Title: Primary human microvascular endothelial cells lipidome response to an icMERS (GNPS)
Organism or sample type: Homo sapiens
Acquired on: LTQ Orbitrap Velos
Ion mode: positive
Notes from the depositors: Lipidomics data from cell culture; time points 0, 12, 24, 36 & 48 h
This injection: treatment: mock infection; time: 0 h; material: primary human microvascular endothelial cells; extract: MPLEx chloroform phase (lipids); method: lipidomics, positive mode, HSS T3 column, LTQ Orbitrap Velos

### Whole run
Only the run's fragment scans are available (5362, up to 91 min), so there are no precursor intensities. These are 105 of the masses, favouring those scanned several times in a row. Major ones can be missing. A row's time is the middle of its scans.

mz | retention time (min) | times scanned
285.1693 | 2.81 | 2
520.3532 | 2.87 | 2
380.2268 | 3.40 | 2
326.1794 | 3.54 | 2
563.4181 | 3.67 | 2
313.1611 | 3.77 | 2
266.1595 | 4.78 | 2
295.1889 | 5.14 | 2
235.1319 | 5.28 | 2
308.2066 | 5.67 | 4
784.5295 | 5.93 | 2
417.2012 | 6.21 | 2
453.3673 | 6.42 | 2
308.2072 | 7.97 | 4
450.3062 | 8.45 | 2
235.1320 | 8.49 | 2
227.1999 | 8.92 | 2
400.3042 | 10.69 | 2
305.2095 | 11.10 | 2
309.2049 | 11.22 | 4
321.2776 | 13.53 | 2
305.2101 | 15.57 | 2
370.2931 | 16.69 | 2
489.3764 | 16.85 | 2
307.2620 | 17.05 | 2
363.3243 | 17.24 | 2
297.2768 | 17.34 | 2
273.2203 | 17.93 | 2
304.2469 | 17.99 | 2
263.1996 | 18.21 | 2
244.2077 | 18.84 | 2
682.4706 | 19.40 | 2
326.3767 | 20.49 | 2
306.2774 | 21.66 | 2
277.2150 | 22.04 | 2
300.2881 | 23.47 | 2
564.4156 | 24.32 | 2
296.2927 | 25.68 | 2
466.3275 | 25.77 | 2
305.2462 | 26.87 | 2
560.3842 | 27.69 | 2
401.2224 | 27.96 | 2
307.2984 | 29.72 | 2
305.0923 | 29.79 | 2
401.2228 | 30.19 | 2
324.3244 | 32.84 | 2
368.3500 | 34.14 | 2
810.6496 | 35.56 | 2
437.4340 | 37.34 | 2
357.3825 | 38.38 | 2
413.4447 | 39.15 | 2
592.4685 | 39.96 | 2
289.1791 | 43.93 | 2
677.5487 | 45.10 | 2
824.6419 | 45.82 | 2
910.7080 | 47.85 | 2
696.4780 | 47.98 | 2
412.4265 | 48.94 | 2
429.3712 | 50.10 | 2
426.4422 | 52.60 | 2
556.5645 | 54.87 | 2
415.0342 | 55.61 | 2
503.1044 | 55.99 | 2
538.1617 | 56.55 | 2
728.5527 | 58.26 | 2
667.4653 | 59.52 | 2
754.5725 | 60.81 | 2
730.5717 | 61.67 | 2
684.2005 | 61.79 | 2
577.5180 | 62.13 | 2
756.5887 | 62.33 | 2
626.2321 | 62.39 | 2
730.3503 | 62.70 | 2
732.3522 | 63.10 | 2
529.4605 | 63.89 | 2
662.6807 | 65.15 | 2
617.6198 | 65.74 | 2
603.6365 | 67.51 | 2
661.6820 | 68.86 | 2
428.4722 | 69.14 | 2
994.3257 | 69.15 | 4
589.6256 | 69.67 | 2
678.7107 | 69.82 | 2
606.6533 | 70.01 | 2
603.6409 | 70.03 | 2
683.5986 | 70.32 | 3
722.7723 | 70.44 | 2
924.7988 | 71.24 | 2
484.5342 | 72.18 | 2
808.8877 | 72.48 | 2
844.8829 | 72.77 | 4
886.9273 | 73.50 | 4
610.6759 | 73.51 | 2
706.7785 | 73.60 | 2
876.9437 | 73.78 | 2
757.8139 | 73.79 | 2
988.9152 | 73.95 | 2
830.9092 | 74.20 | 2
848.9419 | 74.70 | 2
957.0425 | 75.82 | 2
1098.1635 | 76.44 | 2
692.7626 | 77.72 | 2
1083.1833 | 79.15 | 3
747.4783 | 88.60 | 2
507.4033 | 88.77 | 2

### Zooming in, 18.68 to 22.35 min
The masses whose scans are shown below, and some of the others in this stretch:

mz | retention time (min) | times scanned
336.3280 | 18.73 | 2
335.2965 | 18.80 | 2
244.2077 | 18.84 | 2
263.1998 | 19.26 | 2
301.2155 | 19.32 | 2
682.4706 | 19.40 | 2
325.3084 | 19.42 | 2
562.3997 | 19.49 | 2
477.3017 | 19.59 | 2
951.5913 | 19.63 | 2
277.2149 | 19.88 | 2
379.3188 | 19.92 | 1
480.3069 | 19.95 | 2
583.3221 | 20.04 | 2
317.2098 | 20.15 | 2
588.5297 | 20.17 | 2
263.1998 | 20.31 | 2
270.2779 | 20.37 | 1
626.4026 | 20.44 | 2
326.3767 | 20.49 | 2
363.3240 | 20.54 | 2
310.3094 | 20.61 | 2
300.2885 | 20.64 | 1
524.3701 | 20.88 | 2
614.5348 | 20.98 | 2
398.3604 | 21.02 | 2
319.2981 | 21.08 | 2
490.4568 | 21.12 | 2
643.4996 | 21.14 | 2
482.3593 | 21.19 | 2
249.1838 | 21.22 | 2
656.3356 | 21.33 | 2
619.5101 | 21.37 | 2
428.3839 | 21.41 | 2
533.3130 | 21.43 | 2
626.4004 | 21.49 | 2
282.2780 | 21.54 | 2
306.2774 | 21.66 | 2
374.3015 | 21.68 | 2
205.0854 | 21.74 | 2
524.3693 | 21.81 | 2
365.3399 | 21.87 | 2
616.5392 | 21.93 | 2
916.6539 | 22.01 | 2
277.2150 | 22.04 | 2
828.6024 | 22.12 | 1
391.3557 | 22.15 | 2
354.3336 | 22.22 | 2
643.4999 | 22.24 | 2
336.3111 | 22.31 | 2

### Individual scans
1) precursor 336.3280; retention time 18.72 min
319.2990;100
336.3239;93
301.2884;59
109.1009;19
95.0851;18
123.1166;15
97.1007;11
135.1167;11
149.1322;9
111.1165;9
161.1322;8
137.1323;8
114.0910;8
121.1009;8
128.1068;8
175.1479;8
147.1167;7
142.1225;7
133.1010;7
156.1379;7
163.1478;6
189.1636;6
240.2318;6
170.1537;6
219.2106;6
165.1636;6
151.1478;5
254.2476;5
By mass alone: 135.1167 C10H15+, 133.1010 C10H13+, 123.1166 C9H15+, 121.1009 C9H13+, 111.1165 C8H15+, 109.1009 C8H13+, 97.1007 C7H13+, 95.0851 C7H11+.

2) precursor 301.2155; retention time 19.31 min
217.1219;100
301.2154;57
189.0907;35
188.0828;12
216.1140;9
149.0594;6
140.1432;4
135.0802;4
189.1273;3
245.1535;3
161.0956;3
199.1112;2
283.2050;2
Ion formula C20H29O2+; adduct and structure open.
Assigned peaks: 301.2154 C20H29O2+ (precursor) | 217.1219 C14H17O2+ | 189.0907 C12H13O2+ | 188.0828 C12H12O2+• | 149.0594 C9H9O2+

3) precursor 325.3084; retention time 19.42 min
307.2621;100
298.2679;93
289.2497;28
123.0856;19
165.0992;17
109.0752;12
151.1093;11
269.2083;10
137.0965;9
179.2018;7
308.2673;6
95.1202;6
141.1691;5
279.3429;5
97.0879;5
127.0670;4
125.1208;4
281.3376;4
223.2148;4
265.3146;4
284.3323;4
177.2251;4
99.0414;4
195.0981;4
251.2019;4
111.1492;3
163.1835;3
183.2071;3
Ion formula C21H41O2+; adduct and structure open. A better scan would help confirm this. Some main peaks are unassigned, so the spectrum may be mixed.

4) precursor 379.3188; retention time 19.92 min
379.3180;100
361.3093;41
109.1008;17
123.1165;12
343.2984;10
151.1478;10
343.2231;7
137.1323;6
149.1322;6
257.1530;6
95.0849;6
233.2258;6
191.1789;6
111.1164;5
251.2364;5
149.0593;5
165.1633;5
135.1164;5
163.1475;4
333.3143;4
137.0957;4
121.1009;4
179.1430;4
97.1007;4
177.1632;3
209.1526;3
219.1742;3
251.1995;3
Ion formula C24H43O3+; adduct and structure open.
Assigned peaks: 379.3180 C24H43O3+ (precursor) | 361.3093 C24H41O2+ | 343.2984 C24H39O+ | 333.3143 C23H41O+ | 251.2364 C17H31O+ | 251.1995 C16H27O2+ | 233.2258 C17H29+ | 219.1742 C15H23O+ | 209.1526 C13H21O2+ | 191.1789 C14H23+ | 179.1430 C12H19O+ | 177.1632 C13H21+ | 165.1633 C12H21+ | 163.1475 C12H19+ | 151.1478 C11H19+ | 149.1322 C11H17+ | 149.0593 C9H9O2+ | 137.1323 C10H17+ | 137.0957 C9H13O+ | 135.1164 C10H15+ | 123.1165 C9H15+ | 121.1009 C9H13+ | 111.1164 C8H15+ | 109.1008 C8H13+ | 97.1007 C7H13+ | 95.0849 C7H11+

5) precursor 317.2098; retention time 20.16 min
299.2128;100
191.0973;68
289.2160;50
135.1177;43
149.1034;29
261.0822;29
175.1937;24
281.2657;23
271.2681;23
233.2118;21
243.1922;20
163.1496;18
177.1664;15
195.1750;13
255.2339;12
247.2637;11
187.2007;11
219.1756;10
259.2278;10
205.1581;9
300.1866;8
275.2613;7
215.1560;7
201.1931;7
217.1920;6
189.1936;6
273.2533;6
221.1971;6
Ion formula probably C20H29O3+. Some main peaks are unassigned, so the spectrum may be mixed.

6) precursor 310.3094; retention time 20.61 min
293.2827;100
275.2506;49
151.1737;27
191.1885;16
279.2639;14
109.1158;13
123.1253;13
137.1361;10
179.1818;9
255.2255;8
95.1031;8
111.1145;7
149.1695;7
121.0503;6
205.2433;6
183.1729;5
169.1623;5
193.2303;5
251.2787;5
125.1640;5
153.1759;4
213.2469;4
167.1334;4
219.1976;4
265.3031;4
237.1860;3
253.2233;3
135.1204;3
Ion formula C20H40NO+; adduct and structure open. Some main peaks are unassigned, so the spectrum may be mixed.

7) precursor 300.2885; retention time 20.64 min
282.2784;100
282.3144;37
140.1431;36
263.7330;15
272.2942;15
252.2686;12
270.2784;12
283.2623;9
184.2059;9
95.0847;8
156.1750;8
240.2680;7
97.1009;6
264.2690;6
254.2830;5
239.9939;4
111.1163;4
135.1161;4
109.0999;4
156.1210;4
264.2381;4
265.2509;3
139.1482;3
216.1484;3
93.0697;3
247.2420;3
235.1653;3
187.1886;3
Likely formula C18H37NO2 ([M+H]+, ion C18H38NO2+).
Assigned peaks: 283.2623 C18H35O2+ | 282.2784 C18H36NO+ | 272.2942 C17H38NO+ | 270.2784 C17H36NO+ | 264.2690 C18H34N+ | 254.2830 C17H36N+ | 252.2686 C17H34N+ | 240.2680 C16H34N+ | 184.2059 C12H26N+ | 156.1750 C10H22N+ | 140.1431 C9H18N+ | 111.1163 C8H15+ | 97.1009 C7H13+ | 95.0847 C7H11+

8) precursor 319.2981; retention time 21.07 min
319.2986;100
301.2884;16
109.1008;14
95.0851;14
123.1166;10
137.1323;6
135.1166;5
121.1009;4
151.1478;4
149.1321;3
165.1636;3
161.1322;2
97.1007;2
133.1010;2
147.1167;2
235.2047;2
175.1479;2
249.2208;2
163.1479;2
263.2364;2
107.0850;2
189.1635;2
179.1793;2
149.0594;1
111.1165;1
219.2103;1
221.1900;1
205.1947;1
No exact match. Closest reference: FA 18:2 ([M+H-H2O]+ 263.2369), shifted by +56.0626 (+C4H8). Ion formula C22H39O+. Probably C4H8 more (longer chain); the site is not known. The formula is firmer than the structure.
Assigned peaks: 319.2986 C22H39O+ (precursor) | 301.2884 C22H37+ | 263.2364 C18H31O+ | 235.2047 C16H27O+ | 219.2103 C16H27+ | 205.1947 C15H25+ | 189.1635 C14H21+ | 179.1793 C13H23+ | 175.1479 C13H19+ | 165.1636 C12H21+ | 163.1479 C12H19+ | 161.1322 C12H17+ | 151.1478 C11H19+ | 149.1321 C11H17+ | 147.1167 C11H15+ | 137.1323 C10H17+ | 135.1166 C10H15+ | 133.1010 C10H13+ | 123.1166 C9H15+ | 121.1009 C9H13+ | 111.1165 C8H15+ | 109.1008 C8H13+ | 107.0850 C8H11+ | 97.1007 C7H13+ | 95.0851 C7H11+

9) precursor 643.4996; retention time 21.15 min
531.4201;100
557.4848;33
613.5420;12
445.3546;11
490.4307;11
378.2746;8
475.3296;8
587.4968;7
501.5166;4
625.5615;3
Tentative formulas, best first: C39H67N2O5+ 0.26.

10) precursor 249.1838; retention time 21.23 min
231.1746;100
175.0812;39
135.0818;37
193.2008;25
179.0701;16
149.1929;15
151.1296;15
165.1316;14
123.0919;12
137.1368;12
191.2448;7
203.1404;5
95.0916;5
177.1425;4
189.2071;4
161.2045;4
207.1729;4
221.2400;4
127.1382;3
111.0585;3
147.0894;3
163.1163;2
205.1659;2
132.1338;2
Likely formula C16H24O2 ([M+H]+, ion C16H25O2+). Some main peaks are unassigned, so the spectrum may be mixed.

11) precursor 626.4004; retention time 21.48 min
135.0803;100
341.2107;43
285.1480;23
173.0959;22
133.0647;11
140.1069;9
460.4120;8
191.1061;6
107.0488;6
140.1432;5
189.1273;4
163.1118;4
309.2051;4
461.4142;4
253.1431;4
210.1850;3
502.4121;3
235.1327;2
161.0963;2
Likely formula C37H52O7 ([M+NH4]+, ion C37H56NO7+). Likely class: Benzene and substituted derivatives.
Assigned peaks: 341.2107 C22H29O3+ | 285.1480 C18H21O3+ | 191.1061 C12H15O2+ | 189.1273 C13H17O+ | 173.0959 C12H13O+ | 135.0803 C9H11O+ | 133.0647 C9H9O+ | 107.0488 C7H7O+

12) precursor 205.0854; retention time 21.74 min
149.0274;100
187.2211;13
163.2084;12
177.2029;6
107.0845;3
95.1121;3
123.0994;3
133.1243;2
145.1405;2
Ion formula probably C12H13O3+. A better scan would help confirm this. Some main peaks are unassigned, so the spectrum may be mixed.

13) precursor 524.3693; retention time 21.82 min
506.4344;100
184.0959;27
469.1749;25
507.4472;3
Ion formula C26H55NO7P+; adduct and structure open. A better scan would help confirm this. Some main peaks are unassigned, so the spectrum may be mixed.

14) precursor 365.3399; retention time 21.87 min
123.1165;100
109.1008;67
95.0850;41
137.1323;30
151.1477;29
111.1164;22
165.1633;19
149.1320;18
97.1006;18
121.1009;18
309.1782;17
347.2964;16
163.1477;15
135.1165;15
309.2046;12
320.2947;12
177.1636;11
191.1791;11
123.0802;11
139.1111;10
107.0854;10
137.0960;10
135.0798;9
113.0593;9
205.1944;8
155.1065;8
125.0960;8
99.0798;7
Likely formula C24H44O2 ([M+H]+, ion C24H45O2+).
Assigned peaks: 205.1944 C15H25+ | 191.1791 C14H23+ | 177.1636 C13H21+ | 165.1633 C12H21+ | 163.1477 C12H19+ | 155.1065 C9H15O2+ | 151.1477 C11H19+ | 149.1320 C11H17+ | 139.1111 C9H15O+ | 137.1323 C10H17+ | 137.0960 C9H13O+ | 135.1165 C10H15+ | 135.0798 C9H11O+ | 125.0960 C8H13O+ | 123.1165 C9H15+ | 123.0802 C8H11O+ | 121.1009 C9H13+ | 113.0593 C6H9O2+ | 111.1164 C8H15+ | 109.1008 C8H13+ | 107.0854 C8H11+ | 99.0798 C6H11O+ | 97.1006 C7H13+ | 95.0850 C7H11+

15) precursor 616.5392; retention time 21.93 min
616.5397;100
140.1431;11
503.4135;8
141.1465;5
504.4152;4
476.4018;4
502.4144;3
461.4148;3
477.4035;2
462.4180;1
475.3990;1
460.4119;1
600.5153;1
Reads as inorganic or metal-containing ion. A better scan would help confirm this.

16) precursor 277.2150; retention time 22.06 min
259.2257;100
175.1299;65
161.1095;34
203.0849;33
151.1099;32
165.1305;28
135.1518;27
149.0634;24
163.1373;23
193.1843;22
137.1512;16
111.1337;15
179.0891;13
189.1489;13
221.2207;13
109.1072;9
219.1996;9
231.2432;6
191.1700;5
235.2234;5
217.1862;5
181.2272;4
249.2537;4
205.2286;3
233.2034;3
Ion formula C18H29O2+; adduct and structure open. A better scan would help confirm this. Some main peaks are unassigned, so the spectrum may be mixed.

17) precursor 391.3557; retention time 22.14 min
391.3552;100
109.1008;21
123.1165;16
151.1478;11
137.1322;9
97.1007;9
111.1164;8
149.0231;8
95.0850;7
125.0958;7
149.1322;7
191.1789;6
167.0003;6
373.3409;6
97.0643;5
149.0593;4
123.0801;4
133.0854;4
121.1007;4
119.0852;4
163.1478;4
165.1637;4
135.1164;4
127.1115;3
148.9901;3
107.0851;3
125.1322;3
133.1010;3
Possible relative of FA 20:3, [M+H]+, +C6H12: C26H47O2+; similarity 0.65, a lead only. Tentative formulas, best first: C26H47O2+ 0.53. If C26H47O2+: fragments: 191.1789 C14H23+, 165.1637 C12H21+, 163.1478 C12H19+, 151.1478 C11H19+, 149.1322 C11H17+, 137.1322 C10H17+, 135.1164 C10H15+, 133.1010 C10H13+, 127.1115 C8H15O+, 125.1322 C9H17+, 125.0958 C8H13O+, 123.1165 C9H15+, 123.0801 C8H11O+, 121.1007 C9H13+, 119.0852 C9H11+, 111.1164 C8H15+, 109.1008 C8H13+, 107.0851 C8H11+, 97.1007 C7H13+, 97.0643 C6H9O+, 95.0850 C7H11+.

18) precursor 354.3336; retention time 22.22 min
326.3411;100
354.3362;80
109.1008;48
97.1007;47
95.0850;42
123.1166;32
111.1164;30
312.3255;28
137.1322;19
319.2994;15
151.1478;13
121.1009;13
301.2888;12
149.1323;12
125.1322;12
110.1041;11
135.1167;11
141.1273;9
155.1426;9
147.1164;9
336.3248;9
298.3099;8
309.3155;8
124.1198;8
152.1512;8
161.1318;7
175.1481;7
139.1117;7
Ion formula C22H44NO2+; adduct and structure open.
Assigned peaks: 354.3362 C22H44NO2+ (precursor) | 336.3248 C22H42NO+ | 326.3411 C21H44NO+ | 319.2994 C22H39O+ | 312.3255 C20H42NO+ | 309.3155 C21H41O+ | 301.2888 C22H37+ | 298.3099 C19H40NO+ | 175.1481 C13H19+ | 161.1318 C12H17+ | 155.1426 C10H19O+ | 151.1478 C11H19+ | 149.1323 C11H17+ | 147.1164 C11H15+ | 141.1273 C9H17O+ | 139.1117 C9H15O+ | 137.1322 C10H17+ | 135.1167 C10H15+ | 125.1322 C9H17+ | 123.1166 C9H15+ | 121.1009 C9H13+ | 111.1164 C8H15+ | 109.1008 C8H13+ | 97.1007 C7H13+ | 95.0850 C7H11+

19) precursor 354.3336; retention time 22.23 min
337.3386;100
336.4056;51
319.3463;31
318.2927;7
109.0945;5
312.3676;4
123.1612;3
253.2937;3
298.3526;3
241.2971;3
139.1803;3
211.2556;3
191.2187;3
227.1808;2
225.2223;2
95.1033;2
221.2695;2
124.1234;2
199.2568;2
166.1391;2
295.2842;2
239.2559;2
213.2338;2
Ion formula probably C22H44NO2+. A better scan would help confirm this. Some main peaks are unassigned, so the spectrum may be mixed.

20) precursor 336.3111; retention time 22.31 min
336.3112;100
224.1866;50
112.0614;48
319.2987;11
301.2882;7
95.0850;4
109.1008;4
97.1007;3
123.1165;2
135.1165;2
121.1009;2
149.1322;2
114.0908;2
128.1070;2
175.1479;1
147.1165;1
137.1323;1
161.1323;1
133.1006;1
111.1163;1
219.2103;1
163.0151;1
[M+H]+ of C19H37N5; best candidate, uncertain: CC(C)(C)CC(C)(C)Nc1ncnc(NC(C)(C)CC(C)(C)C)n1. Likely class: Triazines.
Chance of each structure for C19H37N5 [M+H]+: CC(C)(C)CC(C)(C)Nc1ncnc(NC(C)(C)CC(C)(C)C)n1 (52%) | 2-N,4-N-bis(2-ethylhexyl)-1,3,5-triazine-2,4-diamine, CCCCC(CC)CNc1ncnc(NCC(CC)CCCC)n1 (6%) | CCC(C)(C)C(C)(C)Nc1ncnc(NC(C)(C)C(C)(C)CC)n1 (4%) | other (38%)
Assigned peaks: 336.3112 C19H38N5+ (precursor) | 224.1866 C11H22N5+ | 135.1165 C10H15+ | 123.1165 C9H15+ | 109.1008 C8H13+ | 97.1007 C7H13+ | 95.0850 C7H11+

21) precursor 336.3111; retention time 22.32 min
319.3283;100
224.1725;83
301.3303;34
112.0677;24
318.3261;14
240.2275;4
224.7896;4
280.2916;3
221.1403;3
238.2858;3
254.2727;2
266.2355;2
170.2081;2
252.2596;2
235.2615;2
Ion formula C19H38N5+; adduct and structure open. A better scan would help confirm this. Some main peaks are unassigned, so the spectrum may be mixed.

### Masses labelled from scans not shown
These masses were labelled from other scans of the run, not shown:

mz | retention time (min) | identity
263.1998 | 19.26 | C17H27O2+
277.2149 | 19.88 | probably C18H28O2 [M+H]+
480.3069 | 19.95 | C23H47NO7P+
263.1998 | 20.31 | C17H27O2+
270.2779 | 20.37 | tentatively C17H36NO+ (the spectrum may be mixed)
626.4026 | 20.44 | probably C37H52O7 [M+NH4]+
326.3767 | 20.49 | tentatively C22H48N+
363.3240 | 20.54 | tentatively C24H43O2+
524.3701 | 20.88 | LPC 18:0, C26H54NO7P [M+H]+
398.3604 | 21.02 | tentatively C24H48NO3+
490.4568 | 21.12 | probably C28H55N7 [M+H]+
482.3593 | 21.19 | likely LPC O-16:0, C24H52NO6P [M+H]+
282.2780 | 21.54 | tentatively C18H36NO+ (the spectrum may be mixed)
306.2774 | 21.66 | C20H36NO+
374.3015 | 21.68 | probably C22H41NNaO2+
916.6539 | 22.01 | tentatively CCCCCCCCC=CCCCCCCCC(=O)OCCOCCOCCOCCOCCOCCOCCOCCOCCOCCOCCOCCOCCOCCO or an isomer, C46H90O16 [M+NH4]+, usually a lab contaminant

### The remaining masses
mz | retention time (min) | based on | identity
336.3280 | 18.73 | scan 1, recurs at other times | no label (perhaps background, or a peak's tail)
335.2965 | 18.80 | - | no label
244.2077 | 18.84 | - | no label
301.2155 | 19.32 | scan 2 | C20H29O2+
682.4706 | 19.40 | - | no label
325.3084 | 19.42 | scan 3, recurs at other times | probably C21H41O2+ (the spectrum may be mixed) (perhaps background, or a peak's tail)
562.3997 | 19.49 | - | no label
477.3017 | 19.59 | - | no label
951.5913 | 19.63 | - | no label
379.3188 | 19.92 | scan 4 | C24H43O3+
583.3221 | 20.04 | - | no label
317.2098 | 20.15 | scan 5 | tentatively C20H29O3+ (the spectrum may be mixed)
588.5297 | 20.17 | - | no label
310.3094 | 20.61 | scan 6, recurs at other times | probably C20H40NO+ (the spectrum may be mixed) (perhaps background, or a peak's tail)
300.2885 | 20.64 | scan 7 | probably C18H37NO2 [M+H]+
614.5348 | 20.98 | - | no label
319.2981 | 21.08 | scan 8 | C22H39O+
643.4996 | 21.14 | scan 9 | no label
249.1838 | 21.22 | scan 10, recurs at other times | probably C16H24O2 [M+H]+ (the spectrum may be mixed) (perhaps background, or a peak's tail)
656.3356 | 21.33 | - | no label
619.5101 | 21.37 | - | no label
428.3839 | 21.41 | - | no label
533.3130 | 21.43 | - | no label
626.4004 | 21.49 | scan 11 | probably C37H52O7 [M+NH4]+
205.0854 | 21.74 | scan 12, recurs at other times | tentatively C12H13O3+ (the spectrum may be mixed) (perhaps background, or a peak's tail)
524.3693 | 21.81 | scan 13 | probably C26H55NO7P+ (the spectrum may be mixed)
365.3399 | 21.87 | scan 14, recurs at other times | probably C24H44O2 [M+H]+ (perhaps background, or a peak's tail)
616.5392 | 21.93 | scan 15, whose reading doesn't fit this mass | no label
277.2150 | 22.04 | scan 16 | probably C18H29O2+ (the spectrum may be mixed)
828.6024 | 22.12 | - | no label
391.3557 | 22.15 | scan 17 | no label
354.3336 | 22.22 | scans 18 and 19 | C22H44NO2+
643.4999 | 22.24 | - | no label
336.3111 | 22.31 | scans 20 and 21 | tentatively CC(C)(C)CC(C)(C)Nc1ncnc(NC(C)(C)CC(C)(C)C)n1, C19H37N5 [M+H]+, usually a lab contaminant